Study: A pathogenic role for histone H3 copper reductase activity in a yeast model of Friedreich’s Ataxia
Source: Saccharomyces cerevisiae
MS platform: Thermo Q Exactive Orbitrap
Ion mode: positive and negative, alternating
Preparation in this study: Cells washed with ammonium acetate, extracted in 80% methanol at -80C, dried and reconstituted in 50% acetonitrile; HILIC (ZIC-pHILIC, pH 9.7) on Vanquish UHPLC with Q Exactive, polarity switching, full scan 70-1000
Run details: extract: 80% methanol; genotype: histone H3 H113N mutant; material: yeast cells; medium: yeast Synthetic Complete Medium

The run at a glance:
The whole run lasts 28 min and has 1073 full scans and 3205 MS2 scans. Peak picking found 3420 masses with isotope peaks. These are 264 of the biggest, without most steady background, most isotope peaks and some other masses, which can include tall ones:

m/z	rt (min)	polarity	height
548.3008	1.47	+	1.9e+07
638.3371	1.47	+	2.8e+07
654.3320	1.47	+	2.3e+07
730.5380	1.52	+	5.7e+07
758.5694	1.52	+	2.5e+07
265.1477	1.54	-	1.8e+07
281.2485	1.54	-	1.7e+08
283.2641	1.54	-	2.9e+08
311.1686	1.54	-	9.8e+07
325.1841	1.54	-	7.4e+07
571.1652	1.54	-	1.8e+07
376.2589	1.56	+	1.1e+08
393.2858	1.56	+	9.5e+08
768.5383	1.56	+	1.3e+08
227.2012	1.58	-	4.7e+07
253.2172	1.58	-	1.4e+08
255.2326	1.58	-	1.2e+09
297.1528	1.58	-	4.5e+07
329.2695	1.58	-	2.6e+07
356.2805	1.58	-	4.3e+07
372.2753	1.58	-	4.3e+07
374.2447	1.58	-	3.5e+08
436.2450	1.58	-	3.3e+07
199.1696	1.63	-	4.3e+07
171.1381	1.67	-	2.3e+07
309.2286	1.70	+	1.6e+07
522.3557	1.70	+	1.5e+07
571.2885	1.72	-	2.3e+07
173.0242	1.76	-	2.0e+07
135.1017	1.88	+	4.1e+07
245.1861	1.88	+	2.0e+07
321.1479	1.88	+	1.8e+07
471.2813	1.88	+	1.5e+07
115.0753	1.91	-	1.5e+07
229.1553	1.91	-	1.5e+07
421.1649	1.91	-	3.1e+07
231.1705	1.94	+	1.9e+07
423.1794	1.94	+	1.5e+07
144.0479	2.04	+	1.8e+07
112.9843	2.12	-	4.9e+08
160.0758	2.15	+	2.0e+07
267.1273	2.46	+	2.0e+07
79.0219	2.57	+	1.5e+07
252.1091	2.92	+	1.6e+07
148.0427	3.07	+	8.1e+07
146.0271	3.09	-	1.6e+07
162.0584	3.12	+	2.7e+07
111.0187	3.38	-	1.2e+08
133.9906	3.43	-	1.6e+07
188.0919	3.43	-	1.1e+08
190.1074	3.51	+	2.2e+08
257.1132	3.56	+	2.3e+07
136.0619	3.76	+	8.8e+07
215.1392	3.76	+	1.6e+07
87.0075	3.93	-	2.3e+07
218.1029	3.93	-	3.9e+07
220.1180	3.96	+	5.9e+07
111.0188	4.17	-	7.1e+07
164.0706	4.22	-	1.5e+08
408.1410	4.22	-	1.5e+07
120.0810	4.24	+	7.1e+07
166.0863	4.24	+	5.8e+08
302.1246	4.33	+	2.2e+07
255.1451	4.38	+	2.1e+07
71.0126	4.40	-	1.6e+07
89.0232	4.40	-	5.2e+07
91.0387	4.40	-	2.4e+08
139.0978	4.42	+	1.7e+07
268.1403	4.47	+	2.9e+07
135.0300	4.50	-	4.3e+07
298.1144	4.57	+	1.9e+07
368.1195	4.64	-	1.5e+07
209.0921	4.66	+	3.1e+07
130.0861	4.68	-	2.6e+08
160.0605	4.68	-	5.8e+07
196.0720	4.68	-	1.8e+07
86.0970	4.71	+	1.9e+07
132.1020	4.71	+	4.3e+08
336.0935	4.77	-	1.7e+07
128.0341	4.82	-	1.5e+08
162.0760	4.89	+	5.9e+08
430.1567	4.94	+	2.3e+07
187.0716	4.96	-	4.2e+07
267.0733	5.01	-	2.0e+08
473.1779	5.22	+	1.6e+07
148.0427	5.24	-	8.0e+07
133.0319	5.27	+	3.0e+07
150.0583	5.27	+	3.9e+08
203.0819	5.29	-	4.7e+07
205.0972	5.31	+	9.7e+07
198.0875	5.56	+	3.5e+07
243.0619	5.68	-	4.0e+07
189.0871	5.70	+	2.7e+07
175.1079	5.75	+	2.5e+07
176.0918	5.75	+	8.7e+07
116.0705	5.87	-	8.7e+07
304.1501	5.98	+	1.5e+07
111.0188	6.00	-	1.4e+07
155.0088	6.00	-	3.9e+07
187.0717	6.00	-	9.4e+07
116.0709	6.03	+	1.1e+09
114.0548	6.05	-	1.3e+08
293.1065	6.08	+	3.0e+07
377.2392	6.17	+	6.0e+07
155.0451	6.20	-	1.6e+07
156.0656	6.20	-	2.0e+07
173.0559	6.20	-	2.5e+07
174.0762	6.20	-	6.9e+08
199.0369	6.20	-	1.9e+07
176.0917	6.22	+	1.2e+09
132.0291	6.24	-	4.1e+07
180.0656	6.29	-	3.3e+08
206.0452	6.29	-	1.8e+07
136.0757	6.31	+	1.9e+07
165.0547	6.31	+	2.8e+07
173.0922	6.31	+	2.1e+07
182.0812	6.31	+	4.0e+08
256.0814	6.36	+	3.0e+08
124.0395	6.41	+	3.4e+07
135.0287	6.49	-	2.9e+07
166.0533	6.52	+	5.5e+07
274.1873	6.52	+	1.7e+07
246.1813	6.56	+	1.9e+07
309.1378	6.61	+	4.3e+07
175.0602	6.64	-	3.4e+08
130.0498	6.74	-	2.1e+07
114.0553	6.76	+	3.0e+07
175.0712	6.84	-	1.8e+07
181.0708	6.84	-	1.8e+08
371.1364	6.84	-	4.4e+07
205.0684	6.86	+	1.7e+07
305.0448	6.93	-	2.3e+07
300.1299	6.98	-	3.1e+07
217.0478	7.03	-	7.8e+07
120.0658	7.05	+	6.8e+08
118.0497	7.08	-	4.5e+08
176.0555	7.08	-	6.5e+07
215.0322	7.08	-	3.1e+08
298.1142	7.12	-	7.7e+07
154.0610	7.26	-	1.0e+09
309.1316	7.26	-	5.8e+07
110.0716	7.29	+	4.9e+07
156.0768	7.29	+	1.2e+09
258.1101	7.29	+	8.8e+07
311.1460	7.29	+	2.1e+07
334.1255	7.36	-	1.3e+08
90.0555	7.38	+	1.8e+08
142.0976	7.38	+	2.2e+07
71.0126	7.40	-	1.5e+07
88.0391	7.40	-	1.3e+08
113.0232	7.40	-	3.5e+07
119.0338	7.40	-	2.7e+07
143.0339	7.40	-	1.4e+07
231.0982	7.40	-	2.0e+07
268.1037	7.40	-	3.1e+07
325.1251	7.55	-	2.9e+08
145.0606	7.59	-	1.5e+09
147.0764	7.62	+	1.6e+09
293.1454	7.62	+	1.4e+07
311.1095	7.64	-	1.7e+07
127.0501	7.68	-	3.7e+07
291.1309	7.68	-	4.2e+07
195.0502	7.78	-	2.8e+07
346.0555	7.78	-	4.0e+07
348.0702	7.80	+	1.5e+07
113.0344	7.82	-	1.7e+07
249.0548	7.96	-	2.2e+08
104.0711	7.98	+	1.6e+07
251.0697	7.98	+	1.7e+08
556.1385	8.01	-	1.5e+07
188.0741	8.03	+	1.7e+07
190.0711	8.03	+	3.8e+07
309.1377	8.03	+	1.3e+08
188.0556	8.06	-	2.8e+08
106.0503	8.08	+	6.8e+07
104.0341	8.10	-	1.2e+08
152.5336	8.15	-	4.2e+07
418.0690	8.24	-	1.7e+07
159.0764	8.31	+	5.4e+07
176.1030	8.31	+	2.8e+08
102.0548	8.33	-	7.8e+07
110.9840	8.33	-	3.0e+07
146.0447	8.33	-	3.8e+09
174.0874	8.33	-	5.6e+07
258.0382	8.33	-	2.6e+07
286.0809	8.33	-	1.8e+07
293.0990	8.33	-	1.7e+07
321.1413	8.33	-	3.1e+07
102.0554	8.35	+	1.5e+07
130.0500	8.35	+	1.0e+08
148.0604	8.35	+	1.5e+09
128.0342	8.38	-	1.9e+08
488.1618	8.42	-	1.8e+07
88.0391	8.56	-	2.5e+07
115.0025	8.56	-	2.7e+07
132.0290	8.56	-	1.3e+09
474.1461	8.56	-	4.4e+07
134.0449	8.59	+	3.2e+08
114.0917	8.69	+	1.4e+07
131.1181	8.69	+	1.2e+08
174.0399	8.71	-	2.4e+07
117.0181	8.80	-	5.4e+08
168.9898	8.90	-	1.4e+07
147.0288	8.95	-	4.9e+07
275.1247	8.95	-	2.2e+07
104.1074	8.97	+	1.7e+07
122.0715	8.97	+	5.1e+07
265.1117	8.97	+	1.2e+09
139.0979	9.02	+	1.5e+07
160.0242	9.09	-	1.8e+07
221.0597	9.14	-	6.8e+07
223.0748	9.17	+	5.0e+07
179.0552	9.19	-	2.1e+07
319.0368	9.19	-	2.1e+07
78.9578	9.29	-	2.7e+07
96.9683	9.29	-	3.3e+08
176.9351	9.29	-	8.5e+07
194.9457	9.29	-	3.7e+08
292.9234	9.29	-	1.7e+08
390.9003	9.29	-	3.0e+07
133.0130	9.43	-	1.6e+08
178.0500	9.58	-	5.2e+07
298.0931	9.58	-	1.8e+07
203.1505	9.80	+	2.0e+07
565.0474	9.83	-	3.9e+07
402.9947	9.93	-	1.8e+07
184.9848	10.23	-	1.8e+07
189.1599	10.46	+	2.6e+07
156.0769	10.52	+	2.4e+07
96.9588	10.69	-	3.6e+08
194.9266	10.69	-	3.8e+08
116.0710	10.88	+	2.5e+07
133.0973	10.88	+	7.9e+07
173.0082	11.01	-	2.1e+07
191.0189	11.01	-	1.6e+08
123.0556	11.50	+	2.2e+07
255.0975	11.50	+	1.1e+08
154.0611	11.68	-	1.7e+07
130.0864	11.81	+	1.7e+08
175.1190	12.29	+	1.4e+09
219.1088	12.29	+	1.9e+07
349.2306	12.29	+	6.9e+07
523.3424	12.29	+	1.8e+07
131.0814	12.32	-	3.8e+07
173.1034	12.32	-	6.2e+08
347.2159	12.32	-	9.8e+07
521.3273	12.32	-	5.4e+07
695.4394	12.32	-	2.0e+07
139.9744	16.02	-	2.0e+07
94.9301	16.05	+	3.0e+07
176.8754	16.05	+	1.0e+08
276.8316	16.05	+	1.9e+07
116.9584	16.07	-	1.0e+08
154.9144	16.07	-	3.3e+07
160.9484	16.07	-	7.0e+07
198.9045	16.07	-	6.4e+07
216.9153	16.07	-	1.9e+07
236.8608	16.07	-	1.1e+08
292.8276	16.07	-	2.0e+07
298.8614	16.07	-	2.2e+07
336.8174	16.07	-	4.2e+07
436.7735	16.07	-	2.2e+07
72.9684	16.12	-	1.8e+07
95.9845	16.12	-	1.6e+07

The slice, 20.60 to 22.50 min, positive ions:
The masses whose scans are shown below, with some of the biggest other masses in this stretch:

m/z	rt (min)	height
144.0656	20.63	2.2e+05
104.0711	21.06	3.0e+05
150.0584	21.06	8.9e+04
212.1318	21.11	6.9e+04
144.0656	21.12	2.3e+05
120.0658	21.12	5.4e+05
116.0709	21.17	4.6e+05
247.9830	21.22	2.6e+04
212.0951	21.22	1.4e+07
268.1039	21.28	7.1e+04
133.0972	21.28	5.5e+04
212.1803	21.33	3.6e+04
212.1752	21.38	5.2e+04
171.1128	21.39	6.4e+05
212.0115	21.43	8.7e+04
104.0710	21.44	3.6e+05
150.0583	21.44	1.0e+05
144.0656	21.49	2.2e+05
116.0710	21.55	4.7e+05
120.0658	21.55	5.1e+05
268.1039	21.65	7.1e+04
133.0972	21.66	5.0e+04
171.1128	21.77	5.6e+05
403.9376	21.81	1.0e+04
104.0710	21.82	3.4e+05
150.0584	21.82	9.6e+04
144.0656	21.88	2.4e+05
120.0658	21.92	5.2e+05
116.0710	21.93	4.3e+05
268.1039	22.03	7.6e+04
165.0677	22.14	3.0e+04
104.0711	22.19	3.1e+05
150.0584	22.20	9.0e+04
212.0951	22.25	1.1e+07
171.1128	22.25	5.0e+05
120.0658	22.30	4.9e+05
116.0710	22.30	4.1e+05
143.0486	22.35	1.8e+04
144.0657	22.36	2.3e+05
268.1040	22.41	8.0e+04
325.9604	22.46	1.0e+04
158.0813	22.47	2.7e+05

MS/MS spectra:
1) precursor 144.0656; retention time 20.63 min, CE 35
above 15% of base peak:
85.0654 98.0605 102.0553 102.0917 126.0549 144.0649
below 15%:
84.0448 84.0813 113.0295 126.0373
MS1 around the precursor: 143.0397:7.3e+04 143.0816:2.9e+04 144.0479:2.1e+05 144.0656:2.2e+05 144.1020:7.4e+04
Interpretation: Ion formula C6H10NO3+; adduct and structure open.
Candidates for C6H11NO4 [M+H-H2O]+, with the chance of each: 0.08 Aminoadipate, NC(CCCC(=O)O)C(=O)O | 0.05 2-Amino-3-methylpentanedioic acid, CC(CC(=O)O)C(N)C(=O)O | 0.87 something else
Peaks: 84.0448 C4H6NO+ | 85.0654 C5H9O+ | 98.0605 C5H8NO+ | 102.0553 C4H8NO2+ | 126.0549 C6H8NO2+ | 144.0649 C6H10NO3+ (precursor)

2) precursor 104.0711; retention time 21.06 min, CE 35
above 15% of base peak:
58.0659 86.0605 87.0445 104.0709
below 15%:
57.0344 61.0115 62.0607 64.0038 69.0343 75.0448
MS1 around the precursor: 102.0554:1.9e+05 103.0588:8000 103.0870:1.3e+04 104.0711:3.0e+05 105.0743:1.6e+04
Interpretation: C4H10NO2+; most likely C4H9NO2 as [M+H]+. No structure assigned.
Candidates for C4H9NO2 [M+H]+, with the chance of each: 0.36 gamma-Aminobutyric acid, NCCCC(=O)O | 0.64 something else
Peaks: 57.0344 C3H5O+ | 58.0659 C3H8N+ | 62.0607 C2H8NO+ | 69.0343 C4H5O+ | 86.0605 C4H8NO+ | 87.0445 C4H7O2+ | 104.0709 C4H10NO2+ (precursor)

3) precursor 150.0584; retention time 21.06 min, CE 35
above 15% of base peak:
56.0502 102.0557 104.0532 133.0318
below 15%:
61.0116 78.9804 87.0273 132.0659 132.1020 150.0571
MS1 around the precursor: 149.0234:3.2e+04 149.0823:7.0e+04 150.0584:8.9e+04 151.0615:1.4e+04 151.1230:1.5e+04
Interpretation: [M+H]+, C5H11NO2S, CSCCC(N)C(=O)O, Methionine [level 2].
Peaks: 56.0502 C3H6N+ | 61.0116 C2H5S+ | 87.0273 C4H7S+ | 102.0557 C4H8NO2+ | 104.0532 C4H10NS+ | 133.0318 C5H9O2S+ | 150.0571 C5H12NO2S+ (precursor)

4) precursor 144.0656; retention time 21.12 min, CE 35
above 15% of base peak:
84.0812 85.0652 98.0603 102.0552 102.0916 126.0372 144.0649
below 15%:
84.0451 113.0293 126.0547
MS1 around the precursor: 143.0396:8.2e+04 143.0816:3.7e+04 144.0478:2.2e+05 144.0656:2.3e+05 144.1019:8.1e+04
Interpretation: Ion formula C6H10NO3+; adduct and structure open.
Candidates for C6H11NO4 [M+H-H2O]+, with the chance of each: 0.08 Aminoadipate, NC(CCCC(=O)O)C(=O)O | 0.05 2-Amino-3-methylpentanedioic acid, CC(CC(=O)O)C(N)C(=O)O | 0.87 something else
Peaks: 84.0451 C4H6NO+ | 85.0652 C5H9O+ | 98.0603 C5H8NO+ | 102.0552 C4H8NO2+ | 126.0547 C6H8NO2+ | 144.0649 C6H10NO3+ (precursor)

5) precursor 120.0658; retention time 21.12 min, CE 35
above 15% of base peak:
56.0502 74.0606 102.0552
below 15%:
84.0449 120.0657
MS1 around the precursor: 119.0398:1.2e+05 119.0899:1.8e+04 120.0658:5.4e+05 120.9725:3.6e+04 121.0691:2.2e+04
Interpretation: C4H10NO3+; most likely C4H9NO3 as [M+H]+. No structure assigned.
Peaks: 56.0502 C3H6N+ | 74.0606 C3H8NO+ | 102.0552 C4H8NO2+ | 120.0657 C4H10NO3+ (precursor)

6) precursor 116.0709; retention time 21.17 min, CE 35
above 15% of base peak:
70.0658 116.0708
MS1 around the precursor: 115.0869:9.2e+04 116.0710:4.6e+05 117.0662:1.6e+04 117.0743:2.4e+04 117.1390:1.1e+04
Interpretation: Ion formula C5H10NO2+; adduct and structure open. Possibly formed in the source.
Peaks: 70.0658 C4H8N+ | 116.0708 C5H10NO2+ (precursor)

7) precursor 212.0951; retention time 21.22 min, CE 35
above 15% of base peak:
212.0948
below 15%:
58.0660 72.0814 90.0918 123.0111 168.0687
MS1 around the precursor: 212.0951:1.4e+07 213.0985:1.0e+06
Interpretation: Ion formula C7H18NO4S+; adduct and structure open.
Peaks: 58.0660 C3H8N+ | 72.0814 C4H10N+ | 90.0918 C4H12NO+ | 123.0111 C3H7O3S+ | 168.0687 C5H14NO3S+ | 212.0948 C7H18NO4S+ (precursor)

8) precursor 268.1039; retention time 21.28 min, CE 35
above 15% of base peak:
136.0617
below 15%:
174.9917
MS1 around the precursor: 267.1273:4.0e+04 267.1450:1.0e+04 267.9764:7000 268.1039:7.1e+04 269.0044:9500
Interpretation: Ion formula C10H14N5O4+; adduct and structure open.
Peaks: 136.0617 C5H6N5+

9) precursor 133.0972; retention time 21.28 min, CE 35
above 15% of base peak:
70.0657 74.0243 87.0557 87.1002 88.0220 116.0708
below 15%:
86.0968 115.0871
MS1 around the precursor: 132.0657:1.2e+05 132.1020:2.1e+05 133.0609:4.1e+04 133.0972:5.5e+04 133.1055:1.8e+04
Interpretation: C5H13N2O2+; most likely C5H12N2O2 as [M+H]+. No structure assigned.
Candidates for C5H12N2O2 [M+H]+, with the chance of each: 0.25 Ornithine, NCCCC(N)C(=O)O | 0.75 something else
Peaks: 70.0657 C4H8N+ | 74.0243 C2H4NO2+ | 87.0557 C3H7N2O+ | 115.0871 C5H11N2O+ | 116.0708 C5H10NO2+

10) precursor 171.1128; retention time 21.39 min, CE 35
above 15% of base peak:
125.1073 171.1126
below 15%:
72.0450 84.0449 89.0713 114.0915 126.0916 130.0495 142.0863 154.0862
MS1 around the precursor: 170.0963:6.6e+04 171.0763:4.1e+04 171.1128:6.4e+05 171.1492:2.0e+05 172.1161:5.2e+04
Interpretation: Ion formula C8H15N2O2+; adduct and structure open.
Peaks: 72.0450 C3H6NO+ | 84.0449 C4H6NO+ | 89.0713 C3H9N2O+ | 114.0915 C6H12NO+ | 125.1073 C7H13N2+ | 126.0916 C7H12NO+ | 142.0863 C7H12NO2+ | 154.0862 C8H12NO2+ | 171.1126 C8H15N2O2+ (precursor)

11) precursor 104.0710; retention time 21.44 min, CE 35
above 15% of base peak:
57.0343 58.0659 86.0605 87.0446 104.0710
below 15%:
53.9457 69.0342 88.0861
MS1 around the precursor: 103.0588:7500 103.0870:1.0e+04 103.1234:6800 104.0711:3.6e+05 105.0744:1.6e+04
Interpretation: C4H10NO2+; most likely C4H9NO2 as [M+H]+. No structure assigned.
Candidates for C4H9NO2 [M+H]+, with the chance of each: 0.36 gamma-Aminobutyric acid, NCCCC(=O)O | 0.64 something else
Peaks: 57.0343 C3H5O+ | 58.0659 C3H8N+ | 69.0342 C4H5O+ | 86.0605 C4H8NO+ | 87.0446 C4H7O2+ | 104.0710 C4H10NO2+ (precursor)

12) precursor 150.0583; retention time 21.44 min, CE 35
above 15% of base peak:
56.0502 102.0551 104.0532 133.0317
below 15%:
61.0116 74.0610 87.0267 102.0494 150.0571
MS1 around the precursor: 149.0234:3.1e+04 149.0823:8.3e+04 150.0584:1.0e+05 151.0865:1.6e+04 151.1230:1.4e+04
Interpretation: [M+H]+, C5H11NO2S, CSCCC(N)C(=O)O, Methionine [level 2].
Peaks: 56.0502 C3H6N+ | 61.0116 C2H5S+ | 74.0610 C3H8NO+ | 87.0267 C4H7S+ | 102.0551 C4H8NO2+ | 104.0532 C4H10NS+ | 133.0317 C5H9O2S+ | 150.0571 C5H12NO2S+ (precursor)

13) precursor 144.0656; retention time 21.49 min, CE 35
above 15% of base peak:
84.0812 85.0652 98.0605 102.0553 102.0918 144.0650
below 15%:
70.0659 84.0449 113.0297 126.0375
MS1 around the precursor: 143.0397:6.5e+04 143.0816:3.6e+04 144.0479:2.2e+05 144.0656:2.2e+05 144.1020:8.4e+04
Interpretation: Ion formula C6H10NO3+; adduct and structure open.
Candidates for C6H11NO4 [M+H-H2O]+, with the chance of each: 0.08 Aminoadipate, NC(CCCC(=O)O)C(=O)O | 0.05 2-Amino-3-methylpentanedioic acid, CC(CC(=O)O)C(N)C(=O)O | 0.87 something else
Peaks: 70.0659 C4H8N+ | 84.0449 C4H6NO+ | 85.0652 C5H9O+ | 98.0605 C5H8NO+ | 102.0553 C4H8NO2+ | 144.0650 C6H10NO3+ (precursor)

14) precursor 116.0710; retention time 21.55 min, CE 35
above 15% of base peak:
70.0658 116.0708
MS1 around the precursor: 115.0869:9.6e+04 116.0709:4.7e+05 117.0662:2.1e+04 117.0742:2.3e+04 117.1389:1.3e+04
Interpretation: Ion formula C5H10NO2+; adduct and structure open. Class: Carboxylic acids and derivatives. Possibly formed in the source.
Peaks: 70.0658 C4H8N+ | 116.0708 C5H10NO2+ (precursor)

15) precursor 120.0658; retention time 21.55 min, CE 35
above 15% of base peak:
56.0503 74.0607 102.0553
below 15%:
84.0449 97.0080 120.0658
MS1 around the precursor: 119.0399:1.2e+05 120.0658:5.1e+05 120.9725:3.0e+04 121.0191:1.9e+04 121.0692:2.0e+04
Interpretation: C4H10NO3+; most likely C4H9NO3 as [M+H]+. No structure assigned.
Peaks: 56.0503 C3H6N+ | 74.0607 C3H8NO+ | 84.0449 C4H6NO+ | 102.0553 C4H8NO2+ | 120.0658 C4H10NO3+ (precursor)

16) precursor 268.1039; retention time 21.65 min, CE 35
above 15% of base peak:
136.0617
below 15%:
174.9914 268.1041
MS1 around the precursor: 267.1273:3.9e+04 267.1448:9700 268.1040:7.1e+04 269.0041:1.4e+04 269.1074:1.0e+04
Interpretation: Ion formula C10H14N5O4+; adduct and structure open.
Candidates for C10H13N5O4 [M+H]+, with the chance of each: 0.05 Adenosine, Nc1ncnc2c1ncn2C1OC(CO)C(O)C1O | 0.05 2-(hydroxymethyl)-5-(2-imino-1H-purin-9-yl)oxolane-3,4-diol, N=c1nc2c(c[nH]1)ncn2C1OC(CO)C(O)C1O | 0.03 Nc1nncc2c1ncn2C1OC(CO)C(O)C1O | 0.87 something else
Peaks: 136.0617 C5H6N5+ | 268.1041 C10H14N5O4+ (precursor)

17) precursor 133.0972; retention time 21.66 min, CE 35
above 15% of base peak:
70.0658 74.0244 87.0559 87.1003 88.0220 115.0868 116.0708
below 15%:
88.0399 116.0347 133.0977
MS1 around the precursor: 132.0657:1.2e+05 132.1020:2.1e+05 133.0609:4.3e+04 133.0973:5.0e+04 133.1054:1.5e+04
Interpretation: C5H13N2O2+; most likely C5H12N2O2 as [M+H]+. No structure assigned.
Candidates for C5H12N2O2 [M+H]+, with the chance of each: 0.25 Ornithine, NCCCC(N)C(=O)O | 0.75 something else
Peaks: 70.0658 C4H8N+ | 74.0244 C2H4NO2+ | 87.0559 C3H7N2O+ | 88.0399 C3H6NO2+ | 115.0868 C5H11N2O+ | 116.0708 C5H10NO2+ | 133.0977 C5H13N2O2+ (precursor)

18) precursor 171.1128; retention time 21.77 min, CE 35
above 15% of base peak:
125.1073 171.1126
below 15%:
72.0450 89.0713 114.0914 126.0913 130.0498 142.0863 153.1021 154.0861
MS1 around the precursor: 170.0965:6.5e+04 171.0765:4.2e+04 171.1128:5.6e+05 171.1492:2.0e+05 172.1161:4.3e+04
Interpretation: Ion formula C8H15N2O2+; adduct and structure open.
Peaks: 72.0450 C3H6NO+ | 89.0713 C3H9N2O+ | 114.0914 C6H12NO+ | 125.1073 C7H13N2+ | 126.0913 C7H12NO+ | 142.0863 C7H12NO2+ | 153.1021 C8H13N2O+ | 154.0861 C8H12NO2+ | 171.1126 C8H15N2O2+ (precursor)

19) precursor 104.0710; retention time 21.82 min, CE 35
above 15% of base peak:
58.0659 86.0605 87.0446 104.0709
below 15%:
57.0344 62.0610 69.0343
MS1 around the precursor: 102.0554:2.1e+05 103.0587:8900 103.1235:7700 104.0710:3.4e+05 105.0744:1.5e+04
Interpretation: C4H10NO2+; most likely C4H9NO2 as [M+H]+. No structure assigned.
Candidates for C4H9NO2 [M+H]+, with the chance of each: 0.36 gamma-Aminobutyric acid, NCCCC(=O)O | 0.64 something else
Peaks: 57.0344 C3H5O+ | 58.0659 C3H8N+ | 62.0610 C2H8NO+ | 69.0343 C4H5O+ | 86.0605 C4H8NO+ | 87.0446 C4H7O2+ | 104.0709 C4H10NO2+ (precursor)

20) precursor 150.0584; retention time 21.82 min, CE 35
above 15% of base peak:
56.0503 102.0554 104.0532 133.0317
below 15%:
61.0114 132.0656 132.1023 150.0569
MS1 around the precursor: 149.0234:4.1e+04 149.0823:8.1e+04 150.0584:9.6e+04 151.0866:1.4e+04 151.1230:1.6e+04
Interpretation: Putatively Methionine (C5H11NO2S, [M+H]+): CSCCC(N)C(=O)O.
Peaks: 56.0503 C3H6N+ | 61.0114 C2H5S+ | 102.0554 C4H8NO2+ | 104.0532 C4H10NS+ | 133.0317 C5H9O2S+ | 150.0569 C5H12NO2S+ (precursor)

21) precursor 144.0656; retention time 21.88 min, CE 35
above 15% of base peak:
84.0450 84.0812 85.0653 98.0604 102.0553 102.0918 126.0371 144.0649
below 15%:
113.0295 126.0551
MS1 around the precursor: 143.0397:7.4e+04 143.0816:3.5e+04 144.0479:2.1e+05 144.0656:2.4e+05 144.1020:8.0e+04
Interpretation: Ion formula C6H10NO3+; adduct and structure open.
Candidates for C6H11NO4 [M+H-H2O]+, with the chance of each: 0.08 Aminoadipate, NC(CCCC(=O)O)C(=O)O | 0.05 2-Amino-3-methylpentanedioic acid, CC(CC(=O)O)C(N)C(=O)O | 0.87 something else
Peaks: 84.0450 C4H6NO+ | 85.0653 C5H9O+ | 98.0604 C5H8NO+ | 102.0553 C4H8NO2+ | 126.0551 C6H8NO2+ | 144.0649 C6H10NO3+ (precursor)

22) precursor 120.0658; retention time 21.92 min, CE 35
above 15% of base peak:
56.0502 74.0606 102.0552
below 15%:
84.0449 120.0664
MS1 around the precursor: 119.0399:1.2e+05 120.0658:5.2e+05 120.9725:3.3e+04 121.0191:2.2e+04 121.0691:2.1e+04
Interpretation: C4H10NO3+; most likely C4H9NO3 as [M+H]+. No structure assigned. Class: Carboxylic acids and derivatives.
Peaks: 56.0502 C3H6N+ | 74.0606 C3H8NO+ | 84.0449 C4H6NO+ | 102.0552 C4H8NO2+ | 120.0664 C4H10NO3+ (precursor)

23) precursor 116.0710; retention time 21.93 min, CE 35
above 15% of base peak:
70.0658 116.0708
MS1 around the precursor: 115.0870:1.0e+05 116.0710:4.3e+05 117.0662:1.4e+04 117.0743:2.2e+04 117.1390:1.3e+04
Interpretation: Ion formula C5H10NO2+; adduct and structure open. Possibly formed in the source.
Peaks: 70.0658 C4H8N+ | 116.0708 C5H10NO2+ (precursor)

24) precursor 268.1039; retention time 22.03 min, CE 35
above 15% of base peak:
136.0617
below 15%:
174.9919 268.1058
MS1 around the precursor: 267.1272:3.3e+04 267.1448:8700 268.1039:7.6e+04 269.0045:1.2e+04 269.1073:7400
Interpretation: Ion formula C10H14N5O4+; adduct and structure open.
Candidates for C10H13N5O4 [M+H]+, with the chance of each: 0.10 2-(hydroxymethyl)-5-(2-imino-1H-purin-9-yl)oxolane-3,4-diol, N=c1nc2c(c[nH]1)ncn2C1OC(CO)C(O)C1O | 0.07 Adenosine, Nc1ncnc2c1ncn2C1OC(CO)C(O)C1O | 0.03 2-(6-aminopurin-9-yl)oxane-3,4,5-triol, Nc1ncnc2c1ncn2C1OCC(O)C(O)C1O | 0.80 something else
Peaks: 136.0617 C5H6N5+ | 268.1058 C10H14N5O4+ (precursor)

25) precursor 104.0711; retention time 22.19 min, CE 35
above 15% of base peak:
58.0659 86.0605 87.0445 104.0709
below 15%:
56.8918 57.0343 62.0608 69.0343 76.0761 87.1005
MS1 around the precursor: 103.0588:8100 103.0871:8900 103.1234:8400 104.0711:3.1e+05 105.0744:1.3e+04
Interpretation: C4H10NO2+; most likely C4H9NO2 as [M+H]+. No structure assigned.
Candidates for C4H9NO2 [M+H]+, with the chance of each: 0.36 gamma-Aminobutyric acid, NCCCC(=O)O | 0.64 something else
Peaks: 57.0343 C3H5O+ | 58.0659 C3H8N+ | 62.0608 C2H8NO+ | 69.0343 C4H5O+ | 76.0761 C3H10NO+ | 86.0605 C4H8NO+ | 87.0445 C4H7O2+ | 104.0709 C4H10NO2+ (precursor)

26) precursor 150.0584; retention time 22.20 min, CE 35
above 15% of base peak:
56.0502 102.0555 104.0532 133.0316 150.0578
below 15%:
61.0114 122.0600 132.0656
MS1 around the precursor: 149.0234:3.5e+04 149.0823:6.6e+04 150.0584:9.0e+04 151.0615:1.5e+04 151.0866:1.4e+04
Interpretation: [M+H]+, C5H11NO2S, OC(=O)C(N)CCSC, Methionine [level 2].
Peaks: 56.0502 C3H6N+ | 61.0114 C2H5S+ | 102.0555 C4H8NO2+ | 104.0532 C4H10NS+ | 133.0316 C5H9O2S+ | 150.0578 C5H12NO2S+ (precursor)

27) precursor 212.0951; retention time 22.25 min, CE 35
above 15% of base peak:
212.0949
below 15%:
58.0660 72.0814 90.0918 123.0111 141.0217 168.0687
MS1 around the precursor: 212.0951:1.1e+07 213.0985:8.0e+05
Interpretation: Ion formula C7H18NO4S+; adduct and structure open. Class: Organic sulfonic acids and derivatives.
Peaks: 58.0660 C3H8N+ | 72.0814 C4H10N+ | 90.0918 C4H12NO+ | 123.0111 C3H7O3S+ | 141.0217 C3H9O4S+ | 168.0687 C5H14NO3S+ | 212.0949 C7H18NO4S+ (precursor)

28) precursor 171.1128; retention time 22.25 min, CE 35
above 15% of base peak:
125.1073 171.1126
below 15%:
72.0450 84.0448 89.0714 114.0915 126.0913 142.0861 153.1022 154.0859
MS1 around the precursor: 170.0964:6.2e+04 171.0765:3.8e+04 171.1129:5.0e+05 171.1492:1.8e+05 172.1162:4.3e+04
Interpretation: Ion formula C8H15N2O2+; adduct and structure open.
Peaks: 72.0450 C3H6NO+ | 84.0448 C4H6NO+ | 89.0714 C3H9N2O+ | 114.0915 C6H12NO+ | 125.1073 C7H13N2+ | 126.0913 C7H12NO+ | 142.0861 C7H12NO2+ | 153.1022 C8H13N2O+ | 154.0859 C8H12NO2+ | 171.1126 C8H15N2O2+ (precursor)

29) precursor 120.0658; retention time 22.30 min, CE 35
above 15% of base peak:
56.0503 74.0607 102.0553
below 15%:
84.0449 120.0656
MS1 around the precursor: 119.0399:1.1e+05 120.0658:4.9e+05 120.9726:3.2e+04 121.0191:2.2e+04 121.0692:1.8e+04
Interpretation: C4H10NO3+; most likely C4H9NO3 as [M+H]+. No structure assigned.
Peaks: 56.0503 C3H6N+ | 74.0607 C3H8NO+ | 102.0553 C4H8NO2+ | 120.0656 C4H10NO3+ (precursor)

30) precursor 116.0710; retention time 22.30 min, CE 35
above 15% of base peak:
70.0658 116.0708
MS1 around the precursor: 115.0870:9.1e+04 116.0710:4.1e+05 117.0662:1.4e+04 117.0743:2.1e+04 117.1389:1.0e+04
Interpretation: Ion formula C5H10NO2+; adduct and structure open. Possibly formed in the source.
Peaks: 70.0658 C4H8N+ | 116.0708 C5H10NO2+ (precursor)

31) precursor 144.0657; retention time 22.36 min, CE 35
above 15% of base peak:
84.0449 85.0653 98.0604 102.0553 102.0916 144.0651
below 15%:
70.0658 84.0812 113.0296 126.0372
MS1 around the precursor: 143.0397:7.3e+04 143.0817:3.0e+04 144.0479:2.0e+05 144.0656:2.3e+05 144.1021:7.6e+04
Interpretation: Ion formula C6H10NO3+; adduct and structure open.
Candidates for C6H11NO4 [M+H-H2O]+, with the chance of each: 0.08 Aminoadipate, NC(CCCC(=O)O)C(=O)O | 0.05 2-Amino-3-methylpentanedioic acid, CC(CC(=O)O)C(N)C(=O)O | 0.87 something else
Peaks: 70.0658 C4H8N+ | 84.0449 C4H6NO+ | 85.0653 C5H9O+ | 98.0604 C5H8NO+ | 102.0553 C4H8NO2+ | 144.0651 C6H10NO3+ (precursor)

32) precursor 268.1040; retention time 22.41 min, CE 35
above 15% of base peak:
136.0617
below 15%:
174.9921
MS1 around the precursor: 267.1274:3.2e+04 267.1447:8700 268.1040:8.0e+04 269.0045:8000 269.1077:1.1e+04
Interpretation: Ion formula C10H14N5O4+; adduct and structure open.
Candidates for C10H13N5O4 [M+H]+, with the chance of each: 0.11 2-(hydroxymethyl)-5-(2-imino-1H-purin-9-yl)oxolane-3,4-diol, N=c1nc2c(c[nH]1)ncn2C1OC(CO)C(O)C1O | 0.08 Adenosine, Nc1ncnc2c1ncn2C1OC(CO)C(O)C1O | 0.04 Nc1nncc2c1ncn2C1OC(CO)C(O)C1O | 0.77 something else
Peaks: 136.0617 C5H6N5+

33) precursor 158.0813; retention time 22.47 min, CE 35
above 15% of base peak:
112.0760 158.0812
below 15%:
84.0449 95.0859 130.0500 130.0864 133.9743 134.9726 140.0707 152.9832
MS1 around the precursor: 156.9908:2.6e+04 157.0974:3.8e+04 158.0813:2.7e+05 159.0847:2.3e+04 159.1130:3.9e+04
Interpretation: Ion formula C7H12NO3+; adduct and structure open. Class: Carboxylic acids and derivatives.
Candidates, with the chance of each: 0.10 2-(ethylamino)pentanedioic acid, CCNC(CCC(=O)O)C(=O)O as [M+H-H2O]+ | 0.06 1-ethyl-5-oxopyrrolidine-2-carboxylic acid, CCN1C(=O)CCC1C(=O)O as [M+H]+ | 0.84 something else
Peaks: 84.0449 C4H6NO+ | 112.0760 C6H10NO+ | 130.0500 C5H8NO3+ | 130.0864 C6H12NO2+ | 158.0812 C7H12NO3+ (precursor)

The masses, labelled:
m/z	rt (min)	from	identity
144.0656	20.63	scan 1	C6H10NO3+
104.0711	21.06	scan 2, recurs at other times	probably C4H9NO2 [M+H]+ (perhaps background, or a peak's tail)
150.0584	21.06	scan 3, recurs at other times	putatively Methionine, C5H11NO2S [M+H]+ (perhaps background, or a peak's tail)
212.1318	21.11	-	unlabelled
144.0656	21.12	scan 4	C6H10NO3+
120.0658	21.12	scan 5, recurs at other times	probably C4H9NO3 [M+H]+ (perhaps background, or a peak's tail)
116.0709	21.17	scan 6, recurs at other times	probably C5H10NO2+ (perhaps background, or a peak's tail)
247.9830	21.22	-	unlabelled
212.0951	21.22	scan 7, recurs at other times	C7H18NO4S+ (perhaps background, or a peak's tail)
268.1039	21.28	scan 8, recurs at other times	C10H14N5O4+ (perhaps background, or a peak's tail)
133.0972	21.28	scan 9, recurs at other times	probably C5H12N2O2 [M+H]+ (perhaps background, or a peak's tail)
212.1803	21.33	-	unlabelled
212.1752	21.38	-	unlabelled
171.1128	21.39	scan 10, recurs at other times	C8H15N2O2+ (perhaps background, or a peak's tail)
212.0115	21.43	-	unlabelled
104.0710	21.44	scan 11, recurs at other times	probably C4H9NO2 [M+H]+ (perhaps background, or a peak's tail)
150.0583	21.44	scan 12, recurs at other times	putatively Methionine, C5H11NO2S [M+H]+ (perhaps background, or a peak's tail)
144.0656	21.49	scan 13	C6H10NO3+
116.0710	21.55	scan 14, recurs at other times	C5H10NO2+ (perhaps background, or a peak's tail)
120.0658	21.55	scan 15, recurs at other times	probably C4H9NO3 [M+H]+ (perhaps background, or a peak's tail)
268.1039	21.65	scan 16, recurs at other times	C10H14N5O4+ (perhaps background, or a peak's tail)
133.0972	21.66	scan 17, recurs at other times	probably C5H12N2O2 [M+H]+ (perhaps background, or a peak's tail)
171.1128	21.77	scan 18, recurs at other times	C8H15N2O2+ (perhaps background, or a peak's tail)
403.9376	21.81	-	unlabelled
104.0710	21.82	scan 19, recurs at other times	probably C4H9NO2 [M+H]+ (perhaps background, or a peak's tail)
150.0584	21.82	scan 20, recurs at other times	putatively Methionine, C5H11NO2S [M+H]+ (perhaps background, or a peak's tail)
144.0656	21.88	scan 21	C6H10NO3+
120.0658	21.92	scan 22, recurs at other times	probably C4H9NO3 [M+H]+ (perhaps background, or a peak's tail)
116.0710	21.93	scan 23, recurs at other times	C5H10NO2+ (perhaps background, or a peak's tail)
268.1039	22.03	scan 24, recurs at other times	C10H14N5O4+ (perhaps background, or a peak's tail)
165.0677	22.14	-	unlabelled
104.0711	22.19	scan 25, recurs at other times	probably C4H9NO2 [M+H]+ (perhaps background, or a peak's tail)
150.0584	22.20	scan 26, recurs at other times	putatively Methionine, C5H11NO2S [M+H]+ (perhaps background, or a peak's tail)
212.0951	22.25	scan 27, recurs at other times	C7H18NO4S+ (perhaps background, or a peak's tail)
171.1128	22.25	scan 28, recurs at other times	C8H15N2O2+ (perhaps background, or a peak's tail)
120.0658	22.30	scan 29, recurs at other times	probably C4H9NO3 [M+H]+ (perhaps background, or a peak's tail)
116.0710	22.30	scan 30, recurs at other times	C5H10NO2+ (perhaps background, or a peak's tail)
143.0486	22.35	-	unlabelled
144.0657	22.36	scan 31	C6H10NO3+
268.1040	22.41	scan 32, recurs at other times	C10H14N5O4+ (perhaps background, or a peak's tail)
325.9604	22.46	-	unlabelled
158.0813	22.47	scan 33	C7H12NO3+